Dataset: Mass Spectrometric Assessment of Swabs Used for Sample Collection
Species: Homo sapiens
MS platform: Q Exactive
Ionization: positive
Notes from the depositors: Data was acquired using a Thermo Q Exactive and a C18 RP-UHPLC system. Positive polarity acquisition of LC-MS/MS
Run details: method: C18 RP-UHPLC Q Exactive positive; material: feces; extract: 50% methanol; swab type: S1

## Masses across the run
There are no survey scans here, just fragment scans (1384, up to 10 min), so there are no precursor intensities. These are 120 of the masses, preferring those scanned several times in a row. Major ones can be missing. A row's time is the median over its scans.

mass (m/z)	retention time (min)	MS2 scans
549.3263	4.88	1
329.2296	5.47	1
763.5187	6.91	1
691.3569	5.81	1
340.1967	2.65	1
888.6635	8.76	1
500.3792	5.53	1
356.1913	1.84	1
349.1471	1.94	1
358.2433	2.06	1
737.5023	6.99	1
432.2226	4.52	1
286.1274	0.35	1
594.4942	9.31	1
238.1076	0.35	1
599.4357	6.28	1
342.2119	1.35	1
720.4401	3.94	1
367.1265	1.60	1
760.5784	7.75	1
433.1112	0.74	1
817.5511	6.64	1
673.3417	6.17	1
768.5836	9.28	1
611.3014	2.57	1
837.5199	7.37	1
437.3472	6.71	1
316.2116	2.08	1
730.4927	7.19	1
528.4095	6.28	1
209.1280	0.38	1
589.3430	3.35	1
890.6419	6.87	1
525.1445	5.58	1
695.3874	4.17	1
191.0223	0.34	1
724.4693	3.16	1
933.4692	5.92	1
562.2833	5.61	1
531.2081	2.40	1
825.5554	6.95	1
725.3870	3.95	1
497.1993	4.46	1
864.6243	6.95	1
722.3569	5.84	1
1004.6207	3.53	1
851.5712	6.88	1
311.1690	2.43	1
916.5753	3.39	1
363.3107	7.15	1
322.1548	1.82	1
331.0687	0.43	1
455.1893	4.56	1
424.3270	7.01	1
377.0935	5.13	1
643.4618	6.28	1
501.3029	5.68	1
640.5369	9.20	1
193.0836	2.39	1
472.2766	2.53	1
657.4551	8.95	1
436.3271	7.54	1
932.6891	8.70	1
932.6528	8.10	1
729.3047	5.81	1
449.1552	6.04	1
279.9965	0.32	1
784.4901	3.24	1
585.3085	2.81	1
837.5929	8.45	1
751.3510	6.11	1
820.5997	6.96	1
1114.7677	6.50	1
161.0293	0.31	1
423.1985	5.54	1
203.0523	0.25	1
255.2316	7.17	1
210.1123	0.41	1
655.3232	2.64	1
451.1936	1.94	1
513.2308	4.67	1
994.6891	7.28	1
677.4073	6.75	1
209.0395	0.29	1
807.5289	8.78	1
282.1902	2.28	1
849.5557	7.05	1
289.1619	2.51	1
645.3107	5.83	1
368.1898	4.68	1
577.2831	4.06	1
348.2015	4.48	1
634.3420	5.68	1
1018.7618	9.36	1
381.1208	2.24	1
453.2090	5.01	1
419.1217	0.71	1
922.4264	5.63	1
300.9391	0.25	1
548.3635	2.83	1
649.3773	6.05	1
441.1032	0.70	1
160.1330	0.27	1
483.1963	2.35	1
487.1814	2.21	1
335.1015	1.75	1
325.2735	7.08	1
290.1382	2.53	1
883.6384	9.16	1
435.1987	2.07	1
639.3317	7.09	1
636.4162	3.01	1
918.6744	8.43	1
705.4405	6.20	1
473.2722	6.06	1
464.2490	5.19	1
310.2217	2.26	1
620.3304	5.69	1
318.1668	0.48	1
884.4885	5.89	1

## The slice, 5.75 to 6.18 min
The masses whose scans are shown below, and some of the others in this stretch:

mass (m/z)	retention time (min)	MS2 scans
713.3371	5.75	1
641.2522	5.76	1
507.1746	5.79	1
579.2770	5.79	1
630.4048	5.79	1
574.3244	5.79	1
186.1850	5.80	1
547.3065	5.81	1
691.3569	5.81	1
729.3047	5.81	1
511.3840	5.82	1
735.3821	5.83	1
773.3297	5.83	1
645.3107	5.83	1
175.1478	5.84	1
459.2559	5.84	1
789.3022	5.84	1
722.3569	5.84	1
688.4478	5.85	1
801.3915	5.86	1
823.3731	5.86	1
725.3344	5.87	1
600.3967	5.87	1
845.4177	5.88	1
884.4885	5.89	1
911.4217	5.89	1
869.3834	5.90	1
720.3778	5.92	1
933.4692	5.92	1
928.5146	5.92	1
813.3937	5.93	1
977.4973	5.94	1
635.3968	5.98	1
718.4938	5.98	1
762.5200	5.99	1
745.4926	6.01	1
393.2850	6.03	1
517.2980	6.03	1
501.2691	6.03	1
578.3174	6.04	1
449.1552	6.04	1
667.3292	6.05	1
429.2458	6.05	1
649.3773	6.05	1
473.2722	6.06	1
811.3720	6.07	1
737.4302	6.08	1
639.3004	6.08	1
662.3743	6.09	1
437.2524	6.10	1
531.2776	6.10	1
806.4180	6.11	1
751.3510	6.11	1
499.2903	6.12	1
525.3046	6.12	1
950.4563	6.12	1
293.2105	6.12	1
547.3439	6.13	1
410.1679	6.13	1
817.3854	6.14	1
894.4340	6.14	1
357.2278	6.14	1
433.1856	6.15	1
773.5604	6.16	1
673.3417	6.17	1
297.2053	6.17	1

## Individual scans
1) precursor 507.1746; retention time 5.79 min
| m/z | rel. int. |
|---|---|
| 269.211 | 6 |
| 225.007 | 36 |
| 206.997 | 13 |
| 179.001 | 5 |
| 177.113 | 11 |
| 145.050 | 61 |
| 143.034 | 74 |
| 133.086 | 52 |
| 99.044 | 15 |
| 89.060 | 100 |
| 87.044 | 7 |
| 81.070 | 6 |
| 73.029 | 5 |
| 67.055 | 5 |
Likely formula C18H34O14S ([M+H]+, ion C18H35O14S+). (p = 0.71).
Ranked candidates for C18H34O14S [M+H]+:
O=C(O)CC(C(=O)OCCOCCOCCOCCOCCOCCOCCO)S(=O)(=O)O (in silico) (0.09)
O=C(CC(C(=O)O)S(=O)(=O)O)OCCOCCOCCOCCOCCOCCOCCO (in silico) (0.05)
something else (0.86)
Annotated peaks:
269.211 C16H29O3+
225.007 C6H9O7S+
206.997 C6H7O6S+
179.001 C5H7O5S+
145.050 C6H9O4+
143.034 C6H7O4+
99.044 C5H7O2+
89.060 C4H9O2+
87.044 C4H7O2+
81.070 C6H9+
73.029 C3H5O2+
67.055 C5H7+

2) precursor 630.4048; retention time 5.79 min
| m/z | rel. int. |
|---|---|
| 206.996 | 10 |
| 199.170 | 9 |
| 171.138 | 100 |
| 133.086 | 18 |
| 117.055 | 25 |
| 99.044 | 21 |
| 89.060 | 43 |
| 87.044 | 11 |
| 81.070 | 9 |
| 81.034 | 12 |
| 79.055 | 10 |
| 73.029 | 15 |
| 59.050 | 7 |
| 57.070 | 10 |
Likely formula C29H56O13 ([M+NH4]+, ion C29H60NO13+). (p = 0.96). Class: Carboxylic acids and derivatives.
Ranked candidates for C29H56O13 [M+NH4]+:
CCCCCCCC(=O)OCCOCCOCCOCCOCCOCCOCCOCCOCCOCCC(=O)O (0.42)
CCCCCCCC(=O)OCCOCCOCCOCCOCCOCCOCCOCCOCCOCC(=O)OC (0.14)
CCCCC(CC)C(=O)OCCOCCOCCOCCOCCOCCOCCOCCOCCOCCC(=O)O (0.08)
something else (0.36)
Annotated peaks:
199.170 C12H23O2+
171.138 C10H19O2+
117.055 C5H9O3+
99.044 C5H7O2+
89.060 C4H9O2+
87.044 C4H7O2+
81.070 C6H9+
81.034 C5H5O+
79.055 C6H7+
73.029 C3H5O2+
59.050 C3H7O+
57.070 C4H9+

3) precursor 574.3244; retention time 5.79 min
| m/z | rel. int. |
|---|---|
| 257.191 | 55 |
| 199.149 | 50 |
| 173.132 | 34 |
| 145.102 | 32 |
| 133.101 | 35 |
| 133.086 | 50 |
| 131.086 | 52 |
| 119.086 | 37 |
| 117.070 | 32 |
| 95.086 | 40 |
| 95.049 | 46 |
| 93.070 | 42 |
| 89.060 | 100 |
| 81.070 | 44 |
Likely formula C28H44O11 ([M+NH4]+, ion C28H48NO11+). A better scan would help confirm this. (p = 0.84).
Annotated peaks:
257.191 C18H25O+
199.149 C15H19+
173.132 C13H17+
145.102 C11H13+
131.086 C10H11+
119.086 C9H11+
117.070 C9H9+
95.086 C7H11+
95.049 C6H7O+
93.070 C7H9+
89.060 C4H9O2+
81.070 C6H9+

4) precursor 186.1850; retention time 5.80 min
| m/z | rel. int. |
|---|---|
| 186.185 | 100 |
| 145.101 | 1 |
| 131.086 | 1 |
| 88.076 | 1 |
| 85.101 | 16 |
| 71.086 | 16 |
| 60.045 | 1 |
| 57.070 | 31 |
The ion is C11H24NO+. (p = 1.00).
Annotated peaks:
186.185 C11H24NO+ precursor
85.101 C6H13+
71.086 C5H11+
57.070 C4H9+

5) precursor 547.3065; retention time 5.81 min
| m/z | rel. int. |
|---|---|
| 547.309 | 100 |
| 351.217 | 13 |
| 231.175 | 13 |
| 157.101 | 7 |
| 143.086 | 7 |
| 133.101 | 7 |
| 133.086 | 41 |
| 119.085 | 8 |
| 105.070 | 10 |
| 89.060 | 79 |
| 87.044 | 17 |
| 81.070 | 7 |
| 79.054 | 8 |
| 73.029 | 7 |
Ion formula probably C26H47N2O8S+. The call may need more than this one scan. (p = 0.56).
Ranked candidates for C26H43NO8S [M+NH4]+:
CC(CCC(=O)NCC(=O)O)C1CCC2C3C(O)CC4CC(OS(=O)(=O)O)CCC4(C)C3CCC12C (0.08)
glycochenodeoxycholic acid 7-sulfate, CC(CCC(=O)NCC(=O)O)C1CCC2C3C(OS(=O)(=O)O)CC4CC(O)CCC4(C)C3CCC12C (0.03)
something else (0.89)
Annotated peaks:
547.309 C26H47N2O8S+ precursor
351.217 C20H31O5+
231.175 C16H23O+
157.101 C12H13+
143.086 C11H11+
119.085 C9H11+
105.070 C8H9+
89.060 C4H9O2+
87.044 C4H7O2+
81.070 C6H9+
79.054 C6H7+
73.029 C3H5O2+

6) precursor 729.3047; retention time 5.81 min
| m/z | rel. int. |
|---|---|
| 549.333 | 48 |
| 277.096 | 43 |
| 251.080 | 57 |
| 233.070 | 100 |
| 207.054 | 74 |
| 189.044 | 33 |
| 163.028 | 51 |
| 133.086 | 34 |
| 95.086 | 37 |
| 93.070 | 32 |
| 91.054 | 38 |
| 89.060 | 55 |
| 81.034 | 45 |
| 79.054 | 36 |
By mass alone: 95.086 C7H11+, 93.070 C7H9+, 91.054 C7H7+, 89.060 C4H9O2+, 81.034 C5H5O+, 79.054 C6H7+. Commonly read as 91.054 (benzyl or tropylium), 89.060 (polyethylene glycol unit), though other structures fit. No formula scored well. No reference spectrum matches.

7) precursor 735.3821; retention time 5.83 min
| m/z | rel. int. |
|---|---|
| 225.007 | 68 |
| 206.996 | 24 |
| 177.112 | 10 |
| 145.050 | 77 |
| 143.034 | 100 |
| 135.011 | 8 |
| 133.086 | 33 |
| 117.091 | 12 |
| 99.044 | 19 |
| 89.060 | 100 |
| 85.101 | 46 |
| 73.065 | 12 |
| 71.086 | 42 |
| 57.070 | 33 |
By mass alone: 145.050 C6H9O4+, 143.034 C6H7O4+, 117.091 C6H13O2+, 99.044 C5H7O2+, 89.060 C4H9O2+, 85.101 C6H13+, 73.065 C4H9O+, 71.086 C5H11+, 57.070 C4H9+. Commonly read as 89.060 (polyethylene glycol unit), though other structures fit. No formula scored well. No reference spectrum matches.

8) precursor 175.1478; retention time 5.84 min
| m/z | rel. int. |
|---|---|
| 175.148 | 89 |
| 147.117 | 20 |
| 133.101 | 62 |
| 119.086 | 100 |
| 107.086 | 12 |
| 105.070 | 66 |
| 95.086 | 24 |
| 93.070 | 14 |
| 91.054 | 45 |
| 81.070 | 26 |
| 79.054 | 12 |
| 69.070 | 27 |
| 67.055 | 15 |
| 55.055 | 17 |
The ion is C13H19+. (p = 1.00).
Annotated peaks:
175.148 C13H19+ precursor
147.117 C11H15+
119.086 C9H11+
107.086 C8H11+
105.070 C8H9+
95.086 C7H11+
93.070 C7H9+
91.054 C7H7+
81.070 C6H9+
79.054 C6H7+
69.070 C5H9+
67.055 C5H7+
55.055 C4H7+

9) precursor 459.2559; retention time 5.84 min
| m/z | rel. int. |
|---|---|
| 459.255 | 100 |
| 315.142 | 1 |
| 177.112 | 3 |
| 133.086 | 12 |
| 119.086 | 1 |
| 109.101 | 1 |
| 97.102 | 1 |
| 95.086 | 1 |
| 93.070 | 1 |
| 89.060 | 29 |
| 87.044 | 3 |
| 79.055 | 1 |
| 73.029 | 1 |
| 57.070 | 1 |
Likely formula C21H40O9 ([M+Na]+, ion C21H40NaO9+). Another ion of the same compound would help confirm this. (p = 0.81).
Annotated peaks:
459.255 C21H40NaO9+ precursor
89.060 C4H9O2+
87.044 C4H7O2+

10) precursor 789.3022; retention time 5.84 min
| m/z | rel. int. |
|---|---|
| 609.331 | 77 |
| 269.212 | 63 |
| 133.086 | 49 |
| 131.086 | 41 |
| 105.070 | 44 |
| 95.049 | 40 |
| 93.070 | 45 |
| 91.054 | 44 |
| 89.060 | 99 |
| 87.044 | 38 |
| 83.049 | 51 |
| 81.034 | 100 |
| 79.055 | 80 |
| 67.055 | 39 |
By mass alone: 131.086 C10H11+, 105.070 C8H9+, 95.049 C6H7O+, 93.070 C7H9+, 91.054 C7H7+, 89.060 C4H9O2+, 87.044 C4H7O2+, 83.049 C5H7O+, 81.034 C5H5O+, 79.055 C6H7+, 67.055 C5H7+. Commonly read as 91.054 (benzyl or tropylium), 89.060 (polyethylene glycol unit), though other structures fit. No formula scored well. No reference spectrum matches.

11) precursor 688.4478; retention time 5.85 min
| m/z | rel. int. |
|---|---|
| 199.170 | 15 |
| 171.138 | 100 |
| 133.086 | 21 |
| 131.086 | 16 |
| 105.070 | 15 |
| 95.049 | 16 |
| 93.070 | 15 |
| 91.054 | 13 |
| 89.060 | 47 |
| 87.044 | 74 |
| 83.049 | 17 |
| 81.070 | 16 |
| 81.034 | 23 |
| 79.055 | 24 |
Candidate ion formulas, none certain: C32H66NO14+, score 0.54. Top candidate: [M+NH4]+ of C32H62O14. If C32H66NO14+: peaks explained: 199.170 C12H23O2+, 171.138 C10H19O2+, 131.086 C10H11+, 105.070 C8H9+, 95.049 C6H7O+, 93.070 C7H9+, 91.054 C7H7+, 89.060 C4H9O2+, 87.044 C4H7O2+, 83.049 C5H7O+, 81.070 C6H9+, 81.034 C5H5O+, 79.055 C6H7+. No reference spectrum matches.

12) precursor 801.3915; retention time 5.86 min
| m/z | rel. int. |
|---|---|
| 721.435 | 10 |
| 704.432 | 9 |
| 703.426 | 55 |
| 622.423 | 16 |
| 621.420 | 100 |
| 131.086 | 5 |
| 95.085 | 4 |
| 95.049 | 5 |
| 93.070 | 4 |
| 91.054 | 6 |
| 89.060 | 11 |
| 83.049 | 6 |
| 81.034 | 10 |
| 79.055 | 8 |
By mass alone: 95.049 C6H7O+, 91.054 C7H7+, 89.060 C4H9O2+, 83.049 C5H7O+, 81.034 C5H5O+, 79.055 C6H7+. No formula scored well. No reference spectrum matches.

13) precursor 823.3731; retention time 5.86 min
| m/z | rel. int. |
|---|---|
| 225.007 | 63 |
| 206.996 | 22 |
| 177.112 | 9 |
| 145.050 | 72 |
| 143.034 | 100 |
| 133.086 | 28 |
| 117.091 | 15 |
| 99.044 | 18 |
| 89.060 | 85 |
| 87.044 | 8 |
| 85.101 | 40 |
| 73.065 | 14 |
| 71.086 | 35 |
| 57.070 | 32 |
By mass alone: 145.050 C6H9O4+, 143.034 C6H7O4+, 117.091 C6H13O2+, 99.044 C5H7O2+, 89.060 C4H9O2+, 87.044 C4H7O2+, 85.101 C6H13+, 73.065 C4H9O+, 71.086 C5H11+, 57.070 C4H9+. Commonly read as 89.060 (polyethylene glycol unit), though other structures fit. No formula scored well. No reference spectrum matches.

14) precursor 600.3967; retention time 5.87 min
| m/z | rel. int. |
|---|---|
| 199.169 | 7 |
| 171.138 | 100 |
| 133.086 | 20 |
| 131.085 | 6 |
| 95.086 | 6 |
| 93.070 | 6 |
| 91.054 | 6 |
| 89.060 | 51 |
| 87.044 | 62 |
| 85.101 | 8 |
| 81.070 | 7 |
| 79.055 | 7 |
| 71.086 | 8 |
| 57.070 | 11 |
Likely formula C28H54O12 ([M+NH4]+, ion C28H58NO12+). (p = 0.91). Class: Fatty Acyls.
Ranked candidates for C28H54O12 [M+NH4]+:
CCCCCCCC(=O)OCCOCCOCCOCCOCCOCCOCCOCCOCCOC(C)=O (0.10)
CCCCCCCC(=O)OCCOCCOCCOCCOCCOCCOCCOCCOCCC(=O)OC (0.09)
CCCCC(CC)C(=O)OCCOCCOCCOCCOCCOCCOCCOCCOCCOC(C)=O (0.05)
something else (0.76)
Annotated peaks:
199.169 C12H23O2+
171.138 C10H19O2+
131.085 C10H11+
95.086 C7H11+
93.070 C7H9+
91.054 C7H7+
89.060 C4H9O2+
87.044 C4H7O2+
85.101 C6H13+
81.070 C6H9+
79.055 C6H7+
71.086 C5H11+
57.070 C4H9+

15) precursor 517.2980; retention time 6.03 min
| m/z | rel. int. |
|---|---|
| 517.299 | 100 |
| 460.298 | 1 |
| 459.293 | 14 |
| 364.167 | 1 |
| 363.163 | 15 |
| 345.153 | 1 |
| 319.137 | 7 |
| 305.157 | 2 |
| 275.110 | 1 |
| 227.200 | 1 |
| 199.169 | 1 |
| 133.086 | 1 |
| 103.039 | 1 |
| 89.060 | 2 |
Likely formula C24H46O10 ([M+Na]+, ion C24H46NaO10+). (p = 0.99). Class: Carboxylic acids and derivatives.
Ranked candidates for C24H46O10 [M+Na]+:
CCCCCCCCCC(=O)OCCOCCOCCOCCOCCOCCOCC(=O)O (0.45)
something else (0.55)
Annotated peaks:
517.299 C24H46NaO10+ precursor
459.293 C22H44NaO8+
363.163 C14H28NaO9+
345.153 C14H26NaO8+
319.137 C12H24NaO8+
305.157 C12H26NaO7+
275.110 C10H20NaO7+
227.200 C14H27O2+
199.169 C12H23O2+
89.060 C4H9O2+

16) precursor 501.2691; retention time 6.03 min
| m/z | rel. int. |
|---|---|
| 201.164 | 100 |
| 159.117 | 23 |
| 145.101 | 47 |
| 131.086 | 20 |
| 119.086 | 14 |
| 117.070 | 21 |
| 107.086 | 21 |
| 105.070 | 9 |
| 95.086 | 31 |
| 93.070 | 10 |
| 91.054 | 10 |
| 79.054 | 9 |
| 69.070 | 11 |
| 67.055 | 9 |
Ion formula probably C25H41O10+. (p = 0.88).
Annotated peaks:
201.164 C15H21+
159.117 C12H15+
145.101 C11H13+
131.086 C10H11+
119.086 C9H11+
117.070 C9H9+
107.086 C8H11+
105.070 C8H9+
95.086 C7H11+
93.070 C7H9+
91.054 C7H7+
79.054 C6H7+
69.070 C5H9+
67.055 C5H7+

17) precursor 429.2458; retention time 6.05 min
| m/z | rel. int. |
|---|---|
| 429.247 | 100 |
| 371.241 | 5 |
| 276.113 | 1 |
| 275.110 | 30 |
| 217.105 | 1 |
Likely formula C20H38O8 ([M+Na]+, ion C20H38NaO8+). (p = 0.99).
Ranked candidates for C20H38O8 [M+Na]+:
CCCCCCCCCC(=O)OCCOCCOCCOCCOCC(=O)O (0.46)
something else (0.54)
Annotated peaks:
429.247 C20H38NaO8+ precursor
371.241 C18H36NaO6+
275.110 C10H20NaO7+

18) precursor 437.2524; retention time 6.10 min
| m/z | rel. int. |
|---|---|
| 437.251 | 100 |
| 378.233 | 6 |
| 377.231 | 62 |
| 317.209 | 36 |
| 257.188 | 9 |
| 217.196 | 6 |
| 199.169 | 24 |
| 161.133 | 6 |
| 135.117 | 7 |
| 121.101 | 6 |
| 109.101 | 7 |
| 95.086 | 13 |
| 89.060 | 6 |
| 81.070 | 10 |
Likely formula C22H38O7 ([M+Na]+, ion C22H38NaO7+). (p = 0.96).
Annotated peaks:
437.251 C22H38NaO7+ precursor
377.231 C20H34NaO5+
317.209 C18H30NaO3+
257.188 C16H26NaO+
217.196 C16H25+
199.169 C12H23O2+
161.133 C12H17+
135.117 C10H15+
121.101 C9H13+
109.101 C8H13+
95.086 C7H11+
89.060 C4H9O2+
81.070 C6H9+

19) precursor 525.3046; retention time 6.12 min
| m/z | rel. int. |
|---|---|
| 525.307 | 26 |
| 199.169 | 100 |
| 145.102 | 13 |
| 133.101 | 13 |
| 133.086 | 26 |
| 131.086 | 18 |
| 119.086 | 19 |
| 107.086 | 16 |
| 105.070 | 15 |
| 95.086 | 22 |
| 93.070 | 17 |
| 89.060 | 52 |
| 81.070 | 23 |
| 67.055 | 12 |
Candidate ion formulas, none certain: C28H45O9+, score 0.75. If C28H45O9+: fragment formulas: 199.169 C12H23O2+, 145.102 C11H13+, 131.086 C10H11+, 119.086 C9H11+, 107.086 C8H11+, 105.070 C8H9+, 95.086 C7H11+, 93.070 C7H9+, 89.060 C4H9O2+, 81.070 C6H9+, 67.055 C5H7+. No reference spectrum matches.

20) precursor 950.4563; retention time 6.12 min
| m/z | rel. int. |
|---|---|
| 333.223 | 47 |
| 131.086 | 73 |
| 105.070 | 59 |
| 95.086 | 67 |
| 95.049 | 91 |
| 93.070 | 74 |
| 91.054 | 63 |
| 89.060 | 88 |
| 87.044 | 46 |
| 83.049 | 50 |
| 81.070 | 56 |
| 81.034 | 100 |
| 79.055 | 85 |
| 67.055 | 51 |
By mass alone: 131.086 C10H11+, 105.070 C8H9+, 95.086 C7H11+, 95.049 C6H7O+, 93.070 C7H9+, 91.054 C7H7+, 89.060 C4H9O2+, 87.044 C4H7O2+, 83.049 C5H7O+, 81.070 C6H9+, 81.034 C5H5O+, 79.055 C6H7+, 67.055 C5H7+. Commonly read as 91.054 (benzyl or tropylium), 89.060 (polyethylene glycol unit), though other structures fit. No formula scored well. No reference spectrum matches.

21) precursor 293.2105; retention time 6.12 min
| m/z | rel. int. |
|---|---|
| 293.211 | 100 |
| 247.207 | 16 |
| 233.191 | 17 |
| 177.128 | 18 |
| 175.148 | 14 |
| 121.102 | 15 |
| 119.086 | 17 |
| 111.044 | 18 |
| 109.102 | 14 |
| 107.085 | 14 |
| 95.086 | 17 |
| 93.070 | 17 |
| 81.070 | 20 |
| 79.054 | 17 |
The ion is C18H29O3+. (p = 1.00).
Annotated peaks:
293.211 C18H29O3+ precursor
233.191 C16H25O+
177.128 C12H17O+
175.148 C13H19+
121.102 C9H13+
119.086 C9H11+
111.044 C6H7O2+
109.102 C8H13+
107.085 C8H11+
95.086 C7H11+
93.070 C7H9+
81.070 C6H9+
79.054 C6H7+

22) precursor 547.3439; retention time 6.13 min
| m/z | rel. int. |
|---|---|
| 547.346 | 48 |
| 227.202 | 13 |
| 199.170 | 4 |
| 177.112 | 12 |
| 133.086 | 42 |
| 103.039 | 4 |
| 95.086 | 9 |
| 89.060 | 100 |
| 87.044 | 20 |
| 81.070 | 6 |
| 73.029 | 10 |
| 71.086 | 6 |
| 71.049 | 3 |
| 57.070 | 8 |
By mass alone: 95.086 C7H11+, 89.060 C4H9O2+, 87.044 C4H7O2+, 81.070 C6H9+, 73.029 C3H5O2+, 71.086 C5H11+, 57.070 C4H9+. Commonly read as 89.060 (polyethylene glycol unit), though other structures fit. No formula scored well. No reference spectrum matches.

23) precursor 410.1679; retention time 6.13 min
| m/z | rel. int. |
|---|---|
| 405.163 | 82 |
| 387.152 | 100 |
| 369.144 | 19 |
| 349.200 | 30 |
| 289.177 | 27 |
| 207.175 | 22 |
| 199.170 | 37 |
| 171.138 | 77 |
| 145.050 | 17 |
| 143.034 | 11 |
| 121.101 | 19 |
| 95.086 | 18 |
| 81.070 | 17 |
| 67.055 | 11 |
By mass alone: 171.138 C10H19O2+, 145.050 C6H9O4+, 121.101 C9H13+, 95.086 C7H11+, 81.070 C6H9+, 67.055 C5H7+. No formula scored well. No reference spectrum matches.

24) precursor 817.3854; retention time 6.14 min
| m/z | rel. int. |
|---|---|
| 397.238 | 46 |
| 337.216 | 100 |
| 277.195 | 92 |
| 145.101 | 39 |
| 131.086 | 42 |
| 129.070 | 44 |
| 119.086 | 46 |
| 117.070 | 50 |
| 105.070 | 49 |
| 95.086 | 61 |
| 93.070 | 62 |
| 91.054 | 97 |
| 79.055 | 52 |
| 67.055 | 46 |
By mass alone: 145.101 C11H13+, 131.086 C10H11+, 129.070 C10H9+, 119.086 C9H11+, 117.070 C9H9+, 105.070 C8H9+, 95.086 C7H11+, 93.070 C7H9+, 91.054 C7H7+, 79.055 C6H7+, 67.055 C5H7+. Commonly read as 91.054 (benzyl or tropylium), though other structures fit. No formula scored well. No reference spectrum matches.

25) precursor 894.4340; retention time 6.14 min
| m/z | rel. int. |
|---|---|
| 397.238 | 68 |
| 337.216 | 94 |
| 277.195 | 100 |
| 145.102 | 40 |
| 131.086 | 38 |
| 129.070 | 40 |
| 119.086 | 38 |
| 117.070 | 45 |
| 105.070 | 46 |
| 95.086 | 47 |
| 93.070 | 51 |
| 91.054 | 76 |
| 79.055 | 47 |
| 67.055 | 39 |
By mass alone: 145.102 C11H13+, 131.086 C10H11+, 129.070 C10H9+, 119.086 C9H11+, 117.070 C9H9+, 105.070 C8H9+, 95.086 C7H11+, 93.070 C7H9+, 91.054 C7H7+, 79.055 C6H7+, 67.055 C5H7+. Commonly read as 91.054 (benzyl or tropylium), though other structures fit. No formula scored well. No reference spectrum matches.

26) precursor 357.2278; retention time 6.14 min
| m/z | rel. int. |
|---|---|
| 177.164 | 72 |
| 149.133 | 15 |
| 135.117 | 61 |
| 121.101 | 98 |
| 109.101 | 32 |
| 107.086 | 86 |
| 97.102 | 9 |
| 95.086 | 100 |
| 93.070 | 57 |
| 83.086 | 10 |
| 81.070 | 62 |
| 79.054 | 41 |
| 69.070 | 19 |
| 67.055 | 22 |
Likely formula C19H32O6 ([M+H]+, ion C19H33O6+). (p = 0.98).
Annotated peaks:
177.164 C13H21+
149.133 C11H17+
135.117 C10H15+
121.101 C9H13+
109.101 C8H13+
107.086 C8H11+
97.102 C7H13+
95.086 C7H11+
93.070 C7H9+
83.086 C6H11+
81.070 C6H9+
79.054 C6H7+
69.070 C5H9+
67.055 C5H7+

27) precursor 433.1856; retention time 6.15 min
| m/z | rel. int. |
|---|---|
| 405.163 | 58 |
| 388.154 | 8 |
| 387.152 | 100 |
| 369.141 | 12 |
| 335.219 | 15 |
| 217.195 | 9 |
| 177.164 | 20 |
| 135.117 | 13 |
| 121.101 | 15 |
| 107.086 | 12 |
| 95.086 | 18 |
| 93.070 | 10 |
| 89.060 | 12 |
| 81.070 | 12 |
Ion formula probably C23H29O8+. The call may need more than this one scan. Some main peaks are unassigned, so the spectrum may be mixed.

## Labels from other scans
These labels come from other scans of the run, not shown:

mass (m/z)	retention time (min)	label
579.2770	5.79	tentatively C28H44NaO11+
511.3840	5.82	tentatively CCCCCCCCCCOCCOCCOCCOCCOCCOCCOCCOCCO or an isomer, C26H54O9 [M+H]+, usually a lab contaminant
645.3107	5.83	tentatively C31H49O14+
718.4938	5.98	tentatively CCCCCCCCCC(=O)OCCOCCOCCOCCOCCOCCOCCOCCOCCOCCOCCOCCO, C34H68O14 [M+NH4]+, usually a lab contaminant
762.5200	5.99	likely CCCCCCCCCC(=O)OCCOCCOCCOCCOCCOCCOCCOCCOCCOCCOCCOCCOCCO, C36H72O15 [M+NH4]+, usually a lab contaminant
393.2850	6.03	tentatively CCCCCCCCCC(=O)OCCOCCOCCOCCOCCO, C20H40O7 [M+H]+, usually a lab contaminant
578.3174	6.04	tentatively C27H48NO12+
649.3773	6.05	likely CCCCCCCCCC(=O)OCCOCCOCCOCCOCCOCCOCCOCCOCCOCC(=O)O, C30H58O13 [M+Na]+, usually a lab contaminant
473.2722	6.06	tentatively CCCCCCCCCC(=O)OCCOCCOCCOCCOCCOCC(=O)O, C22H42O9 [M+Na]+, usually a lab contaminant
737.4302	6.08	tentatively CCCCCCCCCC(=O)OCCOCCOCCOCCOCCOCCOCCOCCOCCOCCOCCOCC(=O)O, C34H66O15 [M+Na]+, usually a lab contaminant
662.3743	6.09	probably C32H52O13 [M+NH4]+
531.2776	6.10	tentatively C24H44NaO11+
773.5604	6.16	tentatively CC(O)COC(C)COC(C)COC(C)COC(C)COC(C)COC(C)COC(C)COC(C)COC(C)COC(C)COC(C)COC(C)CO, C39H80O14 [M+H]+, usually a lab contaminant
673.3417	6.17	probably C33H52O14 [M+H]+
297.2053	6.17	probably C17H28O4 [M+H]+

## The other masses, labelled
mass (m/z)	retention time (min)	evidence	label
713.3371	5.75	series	likely an ethoxylated polymer, in a series 44.026 Da apart in neutral mass
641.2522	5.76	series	likely an ethoxylated polymer, in a series 44.026 Da apart in neutral mass
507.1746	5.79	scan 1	probably C18H34O14S [M+H]+, in a PEG-type series, so probably a contaminant
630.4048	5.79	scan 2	probably C29H56O13 [M+NH4]+
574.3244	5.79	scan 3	probably C28H44O11 [M+NH4]+
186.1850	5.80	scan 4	C11H24NO+
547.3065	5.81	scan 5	tentatively C26H47N2O8S+
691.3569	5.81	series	likely an ethoxylated polymer, in a series 44.026 Da apart in neutral mass
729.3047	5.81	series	likely an ethoxylated polymer, in a series 44.026 Da apart in neutral mass
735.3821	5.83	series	likely an ethoxylated polymer, in a series 44.026 Da apart in neutral mass
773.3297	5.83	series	likely an ethoxylated polymer, in a series 44.026 Da apart in neutral mass
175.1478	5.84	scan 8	C13H19+
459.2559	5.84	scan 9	probably C21H40O9 [M+Na]+
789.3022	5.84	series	likely an ethoxylated polymer, in a series 44.026 Da apart in neutral mass
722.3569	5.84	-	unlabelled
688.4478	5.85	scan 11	unlabelled
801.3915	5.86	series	likely an ethoxylated polymer, in a series 44.026 Da apart in neutral mass
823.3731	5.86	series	likely an ethoxylated polymer, in a series 44.026 Da apart in neutral mass
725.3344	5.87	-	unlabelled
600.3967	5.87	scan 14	probably C28H54O12 [M+NH4]+
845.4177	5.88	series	likely an ethoxylated polymer, in a series 44.026 Da apart in neutral mass
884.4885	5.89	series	likely an ethoxylated polymer, in a series 44.026 Da apart in neutral mass
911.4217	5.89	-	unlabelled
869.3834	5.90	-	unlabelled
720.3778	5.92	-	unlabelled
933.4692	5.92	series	likely an ethoxylated polymer, in a series 44.026 Da apart in neutral mass
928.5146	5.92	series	likely an ethoxylated polymer, in a series 44.026 Da apart in neutral mass
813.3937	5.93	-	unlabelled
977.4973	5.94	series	likely an ethoxylated polymer, in a series 44.026 Da apart in neutral mass
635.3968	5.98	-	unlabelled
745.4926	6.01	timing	probably [M+H]+ of the molecule that gives 762.5200 (C36H72O15), usually a lab contaminant
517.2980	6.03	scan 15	probably C24H46O10 [M+Na]+, in a PEG-type series, so probably a contaminant
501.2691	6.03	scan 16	tentatively C25H41O10+
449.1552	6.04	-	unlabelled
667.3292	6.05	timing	probably [M+Na]+ of the molecule that gives 662.3743 (C32H52O13)
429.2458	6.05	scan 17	probably C20H38O8 [M+Na]+, in a PEG-type series, so probably a contaminant
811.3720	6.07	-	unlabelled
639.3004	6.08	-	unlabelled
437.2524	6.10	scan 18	probably C22H38O7 [M+Na]+
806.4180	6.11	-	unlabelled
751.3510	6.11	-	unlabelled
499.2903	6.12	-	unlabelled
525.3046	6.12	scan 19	unlabelled
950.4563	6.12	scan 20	unlabelled
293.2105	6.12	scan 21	C18H29O3+
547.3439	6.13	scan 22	unlabelled
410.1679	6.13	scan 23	unlabelled
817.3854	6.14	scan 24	unlabelled
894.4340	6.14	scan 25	unlabelled
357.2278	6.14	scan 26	probably C19H32O6 [M+H]+
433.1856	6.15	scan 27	tentatively C23H29O8+ (the spectrum may be mixed)

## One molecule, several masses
- At 5.99 min, 2 masses probably come from one molecule, likely CCCCCCCCCC(=O)OCCOCCOCCOCCOCCOCCOCCOCCOCCOCCOCCOCCOCCO (C36H72O15), usually a lab contaminant: 762.5200 [M+NH4]+ and 745.4926 [M+H]+.
- At 6.09 min, 2 masses probably come from one molecule, C32H52O13: 662.3743 [M+NH4]+ and 667.3292 [M+Na]+.